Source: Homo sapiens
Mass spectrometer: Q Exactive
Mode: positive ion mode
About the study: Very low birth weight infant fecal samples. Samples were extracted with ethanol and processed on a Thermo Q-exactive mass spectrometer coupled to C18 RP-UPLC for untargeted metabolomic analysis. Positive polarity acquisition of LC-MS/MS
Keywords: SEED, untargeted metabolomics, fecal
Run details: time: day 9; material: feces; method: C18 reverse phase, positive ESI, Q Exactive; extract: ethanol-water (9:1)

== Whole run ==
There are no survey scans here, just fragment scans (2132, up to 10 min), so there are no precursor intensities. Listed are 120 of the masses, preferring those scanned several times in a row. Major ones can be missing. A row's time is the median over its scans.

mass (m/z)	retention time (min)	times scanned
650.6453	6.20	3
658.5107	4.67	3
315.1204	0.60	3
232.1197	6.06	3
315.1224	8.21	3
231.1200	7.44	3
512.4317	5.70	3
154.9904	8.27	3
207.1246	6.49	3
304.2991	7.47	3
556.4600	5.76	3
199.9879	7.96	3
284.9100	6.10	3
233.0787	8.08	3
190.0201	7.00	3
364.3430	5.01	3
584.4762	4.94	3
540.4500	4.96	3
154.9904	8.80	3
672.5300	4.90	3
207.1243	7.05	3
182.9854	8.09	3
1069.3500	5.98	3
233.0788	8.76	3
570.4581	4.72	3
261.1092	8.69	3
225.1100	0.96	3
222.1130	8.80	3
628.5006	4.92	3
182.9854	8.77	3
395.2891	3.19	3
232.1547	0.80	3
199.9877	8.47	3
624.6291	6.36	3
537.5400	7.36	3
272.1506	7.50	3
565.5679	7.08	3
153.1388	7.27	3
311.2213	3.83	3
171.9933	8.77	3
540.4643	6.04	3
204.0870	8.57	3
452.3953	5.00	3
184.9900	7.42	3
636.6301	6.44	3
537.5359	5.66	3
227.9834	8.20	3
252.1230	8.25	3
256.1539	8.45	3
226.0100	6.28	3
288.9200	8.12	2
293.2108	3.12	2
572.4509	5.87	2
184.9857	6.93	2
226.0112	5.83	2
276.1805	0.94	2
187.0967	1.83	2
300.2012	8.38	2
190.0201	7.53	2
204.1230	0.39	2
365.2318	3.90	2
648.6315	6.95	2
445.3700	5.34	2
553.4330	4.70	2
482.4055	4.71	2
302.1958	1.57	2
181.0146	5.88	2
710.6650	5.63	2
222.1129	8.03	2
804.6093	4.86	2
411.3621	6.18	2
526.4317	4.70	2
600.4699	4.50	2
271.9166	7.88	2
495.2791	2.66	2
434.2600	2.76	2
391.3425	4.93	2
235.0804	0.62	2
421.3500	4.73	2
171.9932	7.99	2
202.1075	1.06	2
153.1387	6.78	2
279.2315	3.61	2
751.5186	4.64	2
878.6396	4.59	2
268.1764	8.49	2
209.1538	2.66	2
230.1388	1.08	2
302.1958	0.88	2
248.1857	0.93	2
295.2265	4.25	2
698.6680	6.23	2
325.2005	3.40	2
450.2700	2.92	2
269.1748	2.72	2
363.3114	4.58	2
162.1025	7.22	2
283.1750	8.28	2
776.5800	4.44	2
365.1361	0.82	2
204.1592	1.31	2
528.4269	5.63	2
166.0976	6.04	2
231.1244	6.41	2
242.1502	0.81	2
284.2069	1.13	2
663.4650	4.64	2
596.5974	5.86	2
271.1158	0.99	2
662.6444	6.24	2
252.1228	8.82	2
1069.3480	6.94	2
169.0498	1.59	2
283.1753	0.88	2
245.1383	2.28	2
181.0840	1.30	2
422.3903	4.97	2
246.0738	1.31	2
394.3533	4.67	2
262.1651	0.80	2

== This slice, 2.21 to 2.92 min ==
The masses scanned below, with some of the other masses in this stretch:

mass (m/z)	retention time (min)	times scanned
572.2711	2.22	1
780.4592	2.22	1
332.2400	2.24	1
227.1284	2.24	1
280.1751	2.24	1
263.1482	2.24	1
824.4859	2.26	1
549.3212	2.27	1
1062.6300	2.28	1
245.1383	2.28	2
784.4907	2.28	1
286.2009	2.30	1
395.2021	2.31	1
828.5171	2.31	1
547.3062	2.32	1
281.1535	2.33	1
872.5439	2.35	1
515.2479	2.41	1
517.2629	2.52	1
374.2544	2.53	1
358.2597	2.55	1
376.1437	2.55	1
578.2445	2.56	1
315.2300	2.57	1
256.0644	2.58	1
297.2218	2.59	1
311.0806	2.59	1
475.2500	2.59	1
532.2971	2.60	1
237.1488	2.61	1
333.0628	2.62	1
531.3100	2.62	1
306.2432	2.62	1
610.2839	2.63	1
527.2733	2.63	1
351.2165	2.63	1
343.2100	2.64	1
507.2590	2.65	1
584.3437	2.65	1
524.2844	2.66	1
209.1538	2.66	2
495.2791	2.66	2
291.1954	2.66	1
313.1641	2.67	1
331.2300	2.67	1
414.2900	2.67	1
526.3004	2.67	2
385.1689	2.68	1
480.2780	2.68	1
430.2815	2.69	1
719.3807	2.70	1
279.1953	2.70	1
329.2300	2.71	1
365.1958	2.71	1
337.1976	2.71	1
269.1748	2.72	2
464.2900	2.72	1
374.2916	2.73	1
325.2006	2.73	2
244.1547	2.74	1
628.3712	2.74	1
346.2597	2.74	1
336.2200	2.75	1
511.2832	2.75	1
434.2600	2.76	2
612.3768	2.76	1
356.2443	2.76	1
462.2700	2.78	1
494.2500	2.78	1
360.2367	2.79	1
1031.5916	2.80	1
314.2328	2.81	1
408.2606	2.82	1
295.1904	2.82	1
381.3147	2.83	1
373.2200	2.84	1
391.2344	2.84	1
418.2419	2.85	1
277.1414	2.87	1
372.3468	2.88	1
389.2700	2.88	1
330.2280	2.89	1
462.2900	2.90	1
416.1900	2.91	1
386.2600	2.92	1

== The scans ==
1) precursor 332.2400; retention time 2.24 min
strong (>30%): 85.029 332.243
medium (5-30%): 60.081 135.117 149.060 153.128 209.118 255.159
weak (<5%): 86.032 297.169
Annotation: Small ions: 135.117 C10H15+, 85.029 C4H5O2+, 60.081 C3H10N+. Often a marker: 85.029 (the acylcarnitine marker); isomers are possible.

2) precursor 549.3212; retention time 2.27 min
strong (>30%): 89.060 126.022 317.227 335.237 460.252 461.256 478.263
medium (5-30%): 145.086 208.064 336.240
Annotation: Tentative composition C26H49N2O8S+. This ion alone may not settle the call.
Assigned peaks: m/z 89.060 C4H9O2+; m/z 126.022 C2H8NO3S+; m/z 145.086 C7H13O3+; m/z 208.064 C7H14NO4S+; m/z 317.227 C16H33N2O2S+; m/z 460.252 C26H38NO4S+; m/z 478.263 C26H40NO5S+

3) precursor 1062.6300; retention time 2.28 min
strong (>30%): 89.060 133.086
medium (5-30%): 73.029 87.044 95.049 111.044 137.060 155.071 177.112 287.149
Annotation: Small ions: 89.060 C4H9O2+, 87.044 C4H7O2+, 73.029 C3H5O2+. Often a marker: 89.060 (polyethylene glycol unit); isomers are possible.

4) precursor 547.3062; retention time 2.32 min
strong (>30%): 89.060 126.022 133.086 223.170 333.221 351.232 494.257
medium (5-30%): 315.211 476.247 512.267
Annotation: C26H47N2O8S+; most likely C26H43NO8S as [M+NH4]+. No structure assigned.
Assigned peaks: m/z 89.060 C4H9O2+; m/z 126.022 C2H8NO3S+; m/z 133.086 C6H13O3+; m/z 223.170 C14H23O2+; m/z 315.211 C16H31N2O2S+; m/z 476.247 C26H38NO5S+; m/z 494.257 C26H40NO6S+; m/z 512.267 C26H42NO7S+
Candidates for C26H43NO8S [M+NH4]+, with the chance of each: CC(C=CC(=O)NCCS(=O)(=O)O)C1CCC2C3C(O)C(O)C4CC(O)CCC4(C)C3CC(O)C12C, p=22%; none of these, p=78%

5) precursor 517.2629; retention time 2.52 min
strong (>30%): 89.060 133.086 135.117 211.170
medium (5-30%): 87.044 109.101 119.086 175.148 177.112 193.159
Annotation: Neutral losses: C12H20O10 to 193.159. Small ions: 135.117 C10H15+, 119.086 C9H11+, 109.101 C8H13+, 89.060 C4H9O2+, 87.044 C4H7O2+. Often a marker: 89.060 (polyethylene glycol unit); isomers are possible. Candidate ion formulas, none certain: C25H41O11+ 0.25; C29H41O6S+ 0.09.

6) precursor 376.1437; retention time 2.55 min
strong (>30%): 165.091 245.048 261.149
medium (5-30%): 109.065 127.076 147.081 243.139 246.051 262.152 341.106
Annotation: [M+NH4]+ of C16H22O7S; best candidate, uncertain: Cc1c(C)c2c(c(C)c1OS(=O)(=O)O)CCC(C)(CCC(=O)O)O2.
Assigned peaks: m/z 109.065 C7H9O+; m/z 127.076 C7H11O2+; m/z 147.081 C10H11O+; m/z 165.091 C10H13O2+; m/z 245.048 C10H13O5S+; m/z 341.106 C16H21O6S+
Candidates for C16H22O7S [M+NH4]+, with the chance of each: Cc1c(C)c2c(c(C)c1OS(=O)(=O)O)CCC(C)(CCC(=O)O)O2, p=50%; Cc1c(C)c(OS(=O)(=O)O)c(C)c(CCC2(C)CCC(=O)O2)c1O, p=14%; none of these, p=36%

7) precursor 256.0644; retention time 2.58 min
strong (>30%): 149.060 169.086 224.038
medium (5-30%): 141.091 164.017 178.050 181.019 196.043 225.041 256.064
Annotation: C11H14NO4S+; most likely C11H13NO4S as [M+H]+. No structure assigned.
Assigned peaks: m/z 141.091 C8H13O2+; m/z 149.060 C9H9O2+; m/z 164.017 C8H6NOS+; m/z 169.086 C9H13O3+; m/z 178.050 C9H8NO3+; m/z 181.019 C8H7NO2S+•; m/z 196.043 C9H10NO2S+; m/z 224.038 C10H10NO3S+; m/z 256.064 C11H14NO4S+ (precursor)

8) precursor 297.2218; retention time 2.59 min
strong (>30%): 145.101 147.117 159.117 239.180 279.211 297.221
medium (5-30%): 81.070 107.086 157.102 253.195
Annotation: The ion is C21H29O+.
Assigned peaks: m/z 81.070 C6H9+; m/z 107.086 C8H11+; m/z 145.101 C11H13+; m/z 147.117 C11H15+; m/z 157.102 C12H13+; m/z 159.117 C12H15+; m/z 239.180 C18H23+; m/z 253.195 C19H25+; m/z 279.211 C21H27+; m/z 297.221 C21H29O+ (precursor)

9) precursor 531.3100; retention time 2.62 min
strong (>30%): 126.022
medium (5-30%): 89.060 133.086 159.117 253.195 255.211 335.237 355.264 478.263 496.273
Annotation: C26H47N2O7S+; most likely C26H43NO7S as [M+NH4]+. No structure assigned.
Assigned peaks: m/z 126.022 C2H8NO3S+; m/z 159.117 C12H15+; m/z 253.195 C19H25+; m/z 255.211 C19H27+; m/z 355.264 C24H35O2+; m/z 478.263 C26H40NO5S+; m/z 496.273 C26H42NO6S+

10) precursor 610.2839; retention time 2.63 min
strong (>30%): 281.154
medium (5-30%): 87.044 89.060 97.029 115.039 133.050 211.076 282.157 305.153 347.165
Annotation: Tentatively Aceroside III, OCC1(O)COC(OCC2OC(OC3CCCCc4ccc(O)c(c4)Oc4ccc(cc4)CC3)C(O)C(O)C2O)C1O or a related isomer (C30H40O12, [M+NH4]+).
Assigned peaks: m/z 87.044 C4H7O2+; m/z 89.060 C4H9O2+; m/z 97.029 C5H5O2+; m/z 115.039 C5H7O3+; m/z 133.050 C5H9O4+; m/z 211.076 C14H11O2+; m/z 281.154 C19H21O2+; m/z 305.153 C21H21O2+
Candidates for C30H40O12 [M+NH4]+, with the chance of each: Aceroside III, OCC1(O)COC(OCC2OC(OC3CCCCc4ccc(O)c(c4)Oc4ccc(cc4)CC3)C(O)C(O)C2O)C1O, p=34%; OCC1(O)COC(OCC2OC(OC3CCCCc4ccc(O)c(c4)Oc4cccc(c4)CC3)C(O)C(O)C2O)C1O, p=13%; none of these, p=53%

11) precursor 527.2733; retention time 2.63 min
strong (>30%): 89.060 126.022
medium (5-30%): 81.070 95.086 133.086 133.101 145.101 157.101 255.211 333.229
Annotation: Small ions: 157.101 C12H13+, 145.101 C11H13+, 133.101 C10H13+, 95.086 C7H11+, 89.060 C4H9O2+, 81.070 C6H9+. Often a marker: 89.060 (polyethylene glycol unit); isomers are possible.

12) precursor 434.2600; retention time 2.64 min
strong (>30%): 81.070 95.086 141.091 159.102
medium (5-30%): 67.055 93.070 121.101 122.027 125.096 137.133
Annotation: C21H40NO6S+; most likely C21H39NO6S as [M+H]+. No structure assigned.
Assigned peaks: m/z 67.055 C5H7+; m/z 81.070 C6H9+; m/z 93.070 C7H9+; m/z 95.086 C7H11+; m/z 121.101 C9H13+; m/z 122.027 C3H8NO2S+; m/z 125.096 C8H13O+; m/z 137.133 C10H17+; m/z 141.091 C8H13O2+; m/z 159.102 C8H15O3+

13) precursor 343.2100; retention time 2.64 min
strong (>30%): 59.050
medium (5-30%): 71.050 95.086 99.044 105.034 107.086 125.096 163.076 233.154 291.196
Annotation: Tentative composition C18H31O6+.
Assigned peaks: m/z 59.050 C3H7O+; m/z 71.050 C4H7O+; m/z 95.086 C7H11+; m/z 99.044 C5H7O2+; m/z 105.034 C7H5O+; m/z 107.086 C8H11+; m/z 125.096 C8H13O+; m/z 163.076 C10H11O2+; m/z 233.154 C15H21O2+

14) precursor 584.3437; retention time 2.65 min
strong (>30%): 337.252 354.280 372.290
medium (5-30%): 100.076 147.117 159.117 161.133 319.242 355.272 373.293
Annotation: C30H50NO10+; most likely C30H49NO10 as [M+H]+. No structure assigned.
Assigned peaks: m/z 100.076 C5H10NO+; m/z 147.117 C11H15+; m/z 159.117 C12H15+; m/z 161.133 C12H17+; m/z 319.242 C24H31+; m/z 354.280 C24H36NO+; m/z 372.290 C24H38NO2+

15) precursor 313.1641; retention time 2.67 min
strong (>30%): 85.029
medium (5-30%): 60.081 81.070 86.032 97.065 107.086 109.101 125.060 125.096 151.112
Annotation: Tentative composition C16H25O6+. This ion alone may not settle the call.
Assigned peaks: m/z 81.070 C6H9+; m/z 85.029 C4H5O2+; m/z 97.065 C6H9O+; m/z 107.086 C8H11+; m/z 109.101 C8H13+; m/z 125.060 C7H9O2+; m/z 125.096 C8H13O+; m/z 151.112 C10H15O+

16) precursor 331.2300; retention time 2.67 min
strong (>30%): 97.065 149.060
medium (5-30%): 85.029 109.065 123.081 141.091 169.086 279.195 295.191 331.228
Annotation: Tentative composition C21H31O3+.
Assigned peaks: m/z 85.029 C4H5O2+; m/z 97.065 C6H9O+; m/z 109.065 C7H9O+; m/z 123.081 C8H11O+; m/z 141.091 C8H13O2+; m/z 149.060 C9H9O2+; m/z 169.086 C9H13O3+; m/z 279.195 C17H27O3+; m/z 331.228 C21H31O3+ (precursor)

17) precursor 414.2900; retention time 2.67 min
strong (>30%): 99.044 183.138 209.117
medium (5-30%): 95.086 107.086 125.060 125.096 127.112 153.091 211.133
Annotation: Small ions: 107.086 C8H11+, 95.086 C7H11+.

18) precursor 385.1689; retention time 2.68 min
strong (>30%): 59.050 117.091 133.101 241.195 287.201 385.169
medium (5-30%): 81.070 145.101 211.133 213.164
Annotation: Candidate ion formulas, none certain: C19H29O6S+ 0.51. Top candidate: [M+H]+ of C19H28O6S. If C19H29O6S+: fragments: 287.201 C19H27O2+, 241.195 C18H25+, 213.164 C16H21+, 211.133 C12H19O3+, 145.101 C11H13+, 133.101 C10H13+, 117.091 C6H13O2+, 81.070 C6H9+, 59.050 C3H7O+.

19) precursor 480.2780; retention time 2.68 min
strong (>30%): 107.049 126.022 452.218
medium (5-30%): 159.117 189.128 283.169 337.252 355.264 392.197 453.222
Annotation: Tentative composition C26H42NO5S+. A better scan would help confirm this.
Assigned peaks: m/z 107.049 C7H7O+; m/z 126.022 C2H8NO3S+; m/z 159.117 C12H15+; m/z 189.128 C13H17O+; m/z 283.169 C19H23O2+; m/z 337.252 C24H33O+; m/z 355.264 C24H35O2+

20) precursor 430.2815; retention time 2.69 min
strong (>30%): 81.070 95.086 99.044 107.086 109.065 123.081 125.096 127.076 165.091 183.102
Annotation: C22H40NO7+; most likely C22H36O7 as [M+NH4]+. No structure assigned.
Assigned peaks: m/z 81.070 C6H9+; m/z 95.086 C7H11+; m/z 99.044 C5H7O2+; m/z 107.086 C8H11+; m/z 109.065 C7H9O+; m/z 123.081 C8H11O+; m/z 125.096 C8H13O+; m/z 127.076 C7H11O2+; m/z 165.091 C10H13O2+; m/z 183.102 C10H15O3+

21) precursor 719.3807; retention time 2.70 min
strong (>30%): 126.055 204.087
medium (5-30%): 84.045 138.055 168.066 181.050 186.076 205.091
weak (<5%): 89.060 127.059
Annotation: Tentative composition C34H59N2O12S+.
Assigned peaks: m/z 84.045 C4H6NO+; m/z 126.055 C6H8NO2+; m/z 138.055 C7H8NO2+; m/z 168.066 C8H10NO3+; m/z 181.050 C9H9O4+; m/z 186.076 C8H12NO4+; m/z 204.087 C8H14NO5+

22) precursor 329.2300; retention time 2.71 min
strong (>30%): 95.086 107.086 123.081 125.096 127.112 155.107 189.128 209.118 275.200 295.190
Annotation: C18H33O5+; most likely C18H32O5 as [M+H]+. No structure assigned.
Assigned peaks: m/z 95.086 C7H11+; m/z 107.086 C8H11+; m/z 123.081 C8H11O+; m/z 125.096 C8H13O+; m/z 127.112 C8H15O+; m/z 155.107 C9H15O2+; m/z 275.200 C18H27O2+; m/z 295.190 C17H27O4+

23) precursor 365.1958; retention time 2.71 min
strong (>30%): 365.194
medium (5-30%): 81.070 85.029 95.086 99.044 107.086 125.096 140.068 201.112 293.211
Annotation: The ion is C20H29O6+. A better scan would help confirm this.
Assigned peaks: m/z 81.070 C6H9+; m/z 85.029 C4H5O2+; m/z 95.086 C7H11+; m/z 99.044 C5H7O2+; m/z 107.086 C8H11+; m/z 125.096 C8H13O+; m/z 201.112 C10H17O4+; m/z 293.211 C18H29O3+; m/z 365.194 C20H29O6+ (precursor)

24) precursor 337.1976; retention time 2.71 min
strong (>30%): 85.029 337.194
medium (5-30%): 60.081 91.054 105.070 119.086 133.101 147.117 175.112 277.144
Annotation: Small ions: 147.117 C11H15+, 133.101 C10H13+, 119.086 C9H11+, 105.070 C8H9+, 91.054 C7H7+, 85.029 C4H5O2+, 60.081 C3H10N+. Often a marker: 85.029 (the acylcarnitine marker); isomers are possible. Candidate ion formulas, none certain: C14H29N2O7+ 0.12.

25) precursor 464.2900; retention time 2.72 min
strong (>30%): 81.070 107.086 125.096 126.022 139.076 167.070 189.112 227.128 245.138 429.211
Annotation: Small ions: 107.086 C8H11+, 81.070 C6H9+.

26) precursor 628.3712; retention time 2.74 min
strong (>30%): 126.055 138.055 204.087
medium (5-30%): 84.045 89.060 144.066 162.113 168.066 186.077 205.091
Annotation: The ion is C32H54NO11+.
Assigned peaks: m/z 84.045 C4H6NO+; m/z 89.060 C4H9O2+; m/z 126.055 C6H8NO2+; m/z 138.055 C7H8NO2+; m/z 144.066 C6H10NO3+; m/z 162.113 C7H16NO3+; m/z 168.066 C8H10NO3+; m/z 186.077 C8H12NO4+; m/z 204.087 C8H14NO5+

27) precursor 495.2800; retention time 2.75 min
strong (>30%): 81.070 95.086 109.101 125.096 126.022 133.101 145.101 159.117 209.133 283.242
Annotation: Tentative composition C27H43O6S+.
Assigned peaks: m/z 81.070 C6H9+; m/z 95.086 C7H11+; m/z 109.101 C8H13+; m/z 125.096 C8H13O+; m/z 133.101 C10H13+; m/z 145.101 C11H13+; m/z 159.117 C12H15+; m/z 209.133 C16H17+; m/z 283.242 C21H31+

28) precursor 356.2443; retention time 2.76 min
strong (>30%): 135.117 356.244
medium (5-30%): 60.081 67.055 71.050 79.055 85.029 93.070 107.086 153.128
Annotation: [M+H]+ of CAR 12:2;O, C19H33NO5 (rule-based lipid annotation).
Assigned peaks: m/z 60.081 C3H10N+; m/z 67.055 C5H7+; m/z 71.050 C4H7O+; m/z 79.055 C6H7+; m/z 85.029 C4H5O2+; m/z 93.070 C7H9+; m/z 107.086 C8H11+; m/z 135.117 C10H15+; m/z 153.128 C10H17O+; m/z 356.244 C19H34NO5+ (precursor)

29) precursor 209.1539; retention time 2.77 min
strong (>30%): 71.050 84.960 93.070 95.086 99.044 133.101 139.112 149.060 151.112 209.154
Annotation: C13H21O2+; most likely C13H20O2 as [M+H]+. No structure assigned.
Assigned peaks: m/z 71.050 C4H7O+; m/z 93.070 C7H9+; m/z 95.086 C7H11+; m/z 99.044 C5H7O2+; m/z 133.101 C10H13+; m/z 139.112 C9H15O+; m/z 151.112 C10H15O+; m/z 209.154 C13H21O2+ (precursor)

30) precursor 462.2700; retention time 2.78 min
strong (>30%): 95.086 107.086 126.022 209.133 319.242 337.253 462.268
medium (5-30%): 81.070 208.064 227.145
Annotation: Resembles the [M+H-2H2O]+ spectrum of (((7a,12b)-7,12-dihydroxy-24-oxocholan-24-yl)amino)ethanesulfonic acid (CC(CCC(=O)NCCS(=O)(=O)O)C1CCC2C3C(O)CC4CCCCC4(C)C3CC(O)C12C, m/z 464.2829); the precursor differs by -H2. Ion formula C26H40NO4S+. Treat the relationship as a lead only.
Assigned peaks: m/z 81.070 C6H9+; m/z 95.086 C7H11+; m/z 107.086 C8H11+; m/z 126.022 C2H8NO3S+; m/z 208.064 C7H14NO4S+; m/z 209.133 C16H17+; m/z 319.242 C24H31+; m/z 337.253 C24H33O+; m/z 462.268 C26H40NO4S+ (precursor)

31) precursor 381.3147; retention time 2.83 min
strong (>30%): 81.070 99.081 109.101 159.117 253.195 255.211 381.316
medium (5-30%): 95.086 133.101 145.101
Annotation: The ion is C27H41O+.
Assigned peaks: m/z 81.070 C6H9+; m/z 95.086 C7H11+; m/z 99.081 C6H11O+; m/z 109.101 C8H13+; m/z 133.101 C10H13+; m/z 145.101 C11H13+; m/z 159.117 C12H15+; m/z 253.195 C19H25+; m/z 255.211 C19H27+; m/z 381.316 C27H41O+ (precursor)

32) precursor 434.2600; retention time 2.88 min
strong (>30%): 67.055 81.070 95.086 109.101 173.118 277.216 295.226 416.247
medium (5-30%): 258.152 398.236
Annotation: C21H40NO6S+; most likely C21H39NO6S as [M+H]+. No structure assigned.
Assigned peaks: m/z 67.055 C5H7+; m/z 81.070 C6H9+; m/z 95.086 C7H11+; m/z 109.101 C8H13+; m/z 173.118 C9H17O3+; m/z 258.152 C13H24NO2S+; m/z 277.216 C18H29O2+; m/z 295.226 C18H31O3+; m/z 398.236 C21H36NO4S+; m/z 416.247 C21H38NO5S+

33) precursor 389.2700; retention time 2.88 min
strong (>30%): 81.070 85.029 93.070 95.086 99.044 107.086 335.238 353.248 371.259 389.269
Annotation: The ion is C24H37O4+.
Assigned peaks: m/z 81.070 C6H9+; m/z 85.029 C4H5O2+; m/z 93.070 C7H9+; m/z 95.086 C7H11+; m/z 99.044 C5H7O2+; m/z 107.086 C8H11+; m/z 335.238 C24H31O+; m/z 353.248 C24H33O2+; m/z 371.259 C24H35O3+; m/z 389.269 C24H37O4+ (precursor)

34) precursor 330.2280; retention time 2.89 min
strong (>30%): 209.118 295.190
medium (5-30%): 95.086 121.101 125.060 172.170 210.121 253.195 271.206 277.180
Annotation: C17H32NO5+; most likely C17H28O5 as [M+NH4]+. No structure assigned. Some main peaks are unassigned, so the spectrum may be mixed.

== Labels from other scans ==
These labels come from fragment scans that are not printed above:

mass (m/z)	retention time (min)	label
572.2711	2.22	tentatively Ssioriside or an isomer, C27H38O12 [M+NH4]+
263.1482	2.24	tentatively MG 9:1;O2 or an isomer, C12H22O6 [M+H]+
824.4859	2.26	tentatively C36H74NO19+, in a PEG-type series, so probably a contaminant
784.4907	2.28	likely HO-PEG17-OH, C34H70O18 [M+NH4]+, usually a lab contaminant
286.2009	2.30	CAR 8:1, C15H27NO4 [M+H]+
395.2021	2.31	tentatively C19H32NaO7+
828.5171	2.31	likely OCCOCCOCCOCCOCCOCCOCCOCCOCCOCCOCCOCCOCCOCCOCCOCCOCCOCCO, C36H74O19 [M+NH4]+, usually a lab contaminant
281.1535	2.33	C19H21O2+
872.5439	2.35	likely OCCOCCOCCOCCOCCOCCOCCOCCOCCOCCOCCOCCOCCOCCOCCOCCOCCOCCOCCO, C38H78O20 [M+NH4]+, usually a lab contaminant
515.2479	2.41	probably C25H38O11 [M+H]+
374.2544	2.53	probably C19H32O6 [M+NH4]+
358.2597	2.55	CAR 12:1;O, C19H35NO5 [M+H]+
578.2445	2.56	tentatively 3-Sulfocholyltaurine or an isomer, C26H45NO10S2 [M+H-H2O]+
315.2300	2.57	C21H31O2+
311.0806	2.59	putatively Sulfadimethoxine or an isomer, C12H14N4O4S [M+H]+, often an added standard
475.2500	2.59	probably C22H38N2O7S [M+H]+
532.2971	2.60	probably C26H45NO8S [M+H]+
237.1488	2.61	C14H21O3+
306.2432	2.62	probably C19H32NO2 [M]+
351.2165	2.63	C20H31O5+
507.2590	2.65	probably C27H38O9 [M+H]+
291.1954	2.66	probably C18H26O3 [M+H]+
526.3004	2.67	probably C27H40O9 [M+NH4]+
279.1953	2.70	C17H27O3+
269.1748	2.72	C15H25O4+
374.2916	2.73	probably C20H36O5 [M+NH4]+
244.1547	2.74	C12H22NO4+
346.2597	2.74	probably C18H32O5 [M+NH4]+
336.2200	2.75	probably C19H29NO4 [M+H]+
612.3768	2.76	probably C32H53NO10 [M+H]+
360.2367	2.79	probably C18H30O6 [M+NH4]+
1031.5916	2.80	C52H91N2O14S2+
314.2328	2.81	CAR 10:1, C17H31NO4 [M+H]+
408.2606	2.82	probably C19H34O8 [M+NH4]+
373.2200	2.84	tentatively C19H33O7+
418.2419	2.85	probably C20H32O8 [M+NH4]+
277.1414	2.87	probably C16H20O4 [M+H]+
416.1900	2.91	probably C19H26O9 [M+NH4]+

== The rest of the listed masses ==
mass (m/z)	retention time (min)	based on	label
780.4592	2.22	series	likely an ethoxylated polymer, one of a series 44.026 Da apart in neutral mass
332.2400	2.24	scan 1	no label
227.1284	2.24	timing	probably [M+H-2H2O]+ of the molecule that gives 263.1482 (tentatively MG 9:1;O2 or an isomer)
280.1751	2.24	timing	probably [M+NH4]+ of the molecule that gives 263.1482 (tentatively MG 9:1;O2 or an isomer)
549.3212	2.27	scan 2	tentatively C26H49N2O8S+
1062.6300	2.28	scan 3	no label
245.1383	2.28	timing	probably [M+H-H2O]+ of the molecule that gives 263.1482 (tentatively MG 9:1;O2 or an isomer)
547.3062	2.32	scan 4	probably C26H43NO8S [M+NH4]+
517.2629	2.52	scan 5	no label
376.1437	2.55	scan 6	tentatively Cc1c(C)c2c(c(C)c1OS(=O)(=O)O)CCC(C)(CCC(=O)O)O2, C16H22O7S [M+NH4]+
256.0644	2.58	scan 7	probably C11H13NO4S [M+H]+
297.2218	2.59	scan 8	C21H29O+
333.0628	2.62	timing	probably [M+Na]+ of the molecule that gives 311.0806 (putatively Sulfadimethoxine or an isomer), often an added standard
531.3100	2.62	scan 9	probably C26H43NO7S [M+NH4]+
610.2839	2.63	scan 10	tentatively Aceroside III or an isomer, C30H40O12 [M+NH4]+
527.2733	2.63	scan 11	no label
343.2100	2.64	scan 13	tentatively C18H31O6+
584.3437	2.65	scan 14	probably C30H49NO10 [M+H]+
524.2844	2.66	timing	probably [M+NH4]+ of the molecule that gives 507.2590 (C27H38O9)
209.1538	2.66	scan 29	probably C13H20O2 [M+H]+
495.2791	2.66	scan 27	tentatively C27H43O6S+
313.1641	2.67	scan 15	tentatively C16H25O6+
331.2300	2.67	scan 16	tentatively C21H31O3+
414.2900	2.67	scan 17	no label
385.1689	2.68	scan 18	no label
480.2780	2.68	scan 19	tentatively C26H42NO5S+
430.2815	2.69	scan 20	probably C22H36O7 [M+NH4]+
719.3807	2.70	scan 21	tentatively C34H59N2O12S+
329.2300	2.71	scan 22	probably C18H32O5 [M+H]+
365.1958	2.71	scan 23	probably C20H29O6+
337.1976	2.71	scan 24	no label
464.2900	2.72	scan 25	no label
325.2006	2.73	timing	probably [M+H-H2O]+ of the molecule that gives 360.2367 (C18H30O6)
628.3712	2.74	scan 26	C32H54NO11+
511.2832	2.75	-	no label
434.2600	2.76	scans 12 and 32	probably C21H39NO6S [M+H]+
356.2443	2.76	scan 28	CAR 12:2;O, C19H33NO5 [M+H]+
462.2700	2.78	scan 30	C26H40NO4S+
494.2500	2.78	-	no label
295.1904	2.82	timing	probably [M+H-H2O]+ of the molecule that gives 330.2280 (C17H28O5)
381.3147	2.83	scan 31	C27H41O+
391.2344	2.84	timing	probably [M+H]+ of the molecule that gives 408.2606 (C19H34O8)
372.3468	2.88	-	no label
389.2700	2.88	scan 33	C24H37O4+
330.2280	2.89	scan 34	probably C17H28O5 [M+NH4]+ (the spectrum may be mixed)
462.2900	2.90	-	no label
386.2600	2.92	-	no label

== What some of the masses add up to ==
- At 2.24 min, 4 masses probably come from one molecule, tentatively MG 9:1;O2 or an isomer (C12H22O6): 263.1482 [M+H]+, 280.1751 [M+NH4]+, 245.1383 [M+H-H2O]+ and 227.1284 [M+H-2H2O]+.
- At 2.59 min, 2 masses probably come from one molecule, putatively Sulfadimethoxine or an isomer (C12H14N4O4S), often an added standard: 311.0806 [M+H]+ and 333.0628 [M+Na]+.
- At 2.65 min, 2 masses probably come from one molecule, C27H38O9: 507.2590 [M+H]+ and 524.2844 [M+NH4]+.
- At 2.79 min, 2 masses probably come from one molecule, C18H30O6: 360.2367 [M+NH4]+ and 325.2006 [M+H-H2O]+.
- At 2.82 min, 2 masses probably come from one molecule, C19H34O8: 408.2606 [M+NH4]+ and 391.2344 [M+H]+.
- At 2.89 min, 2 masses probably come from one molecule, C17H28O5: 330.2280 [M+NH4]+ and 295.1904 [M+H-H2O]+.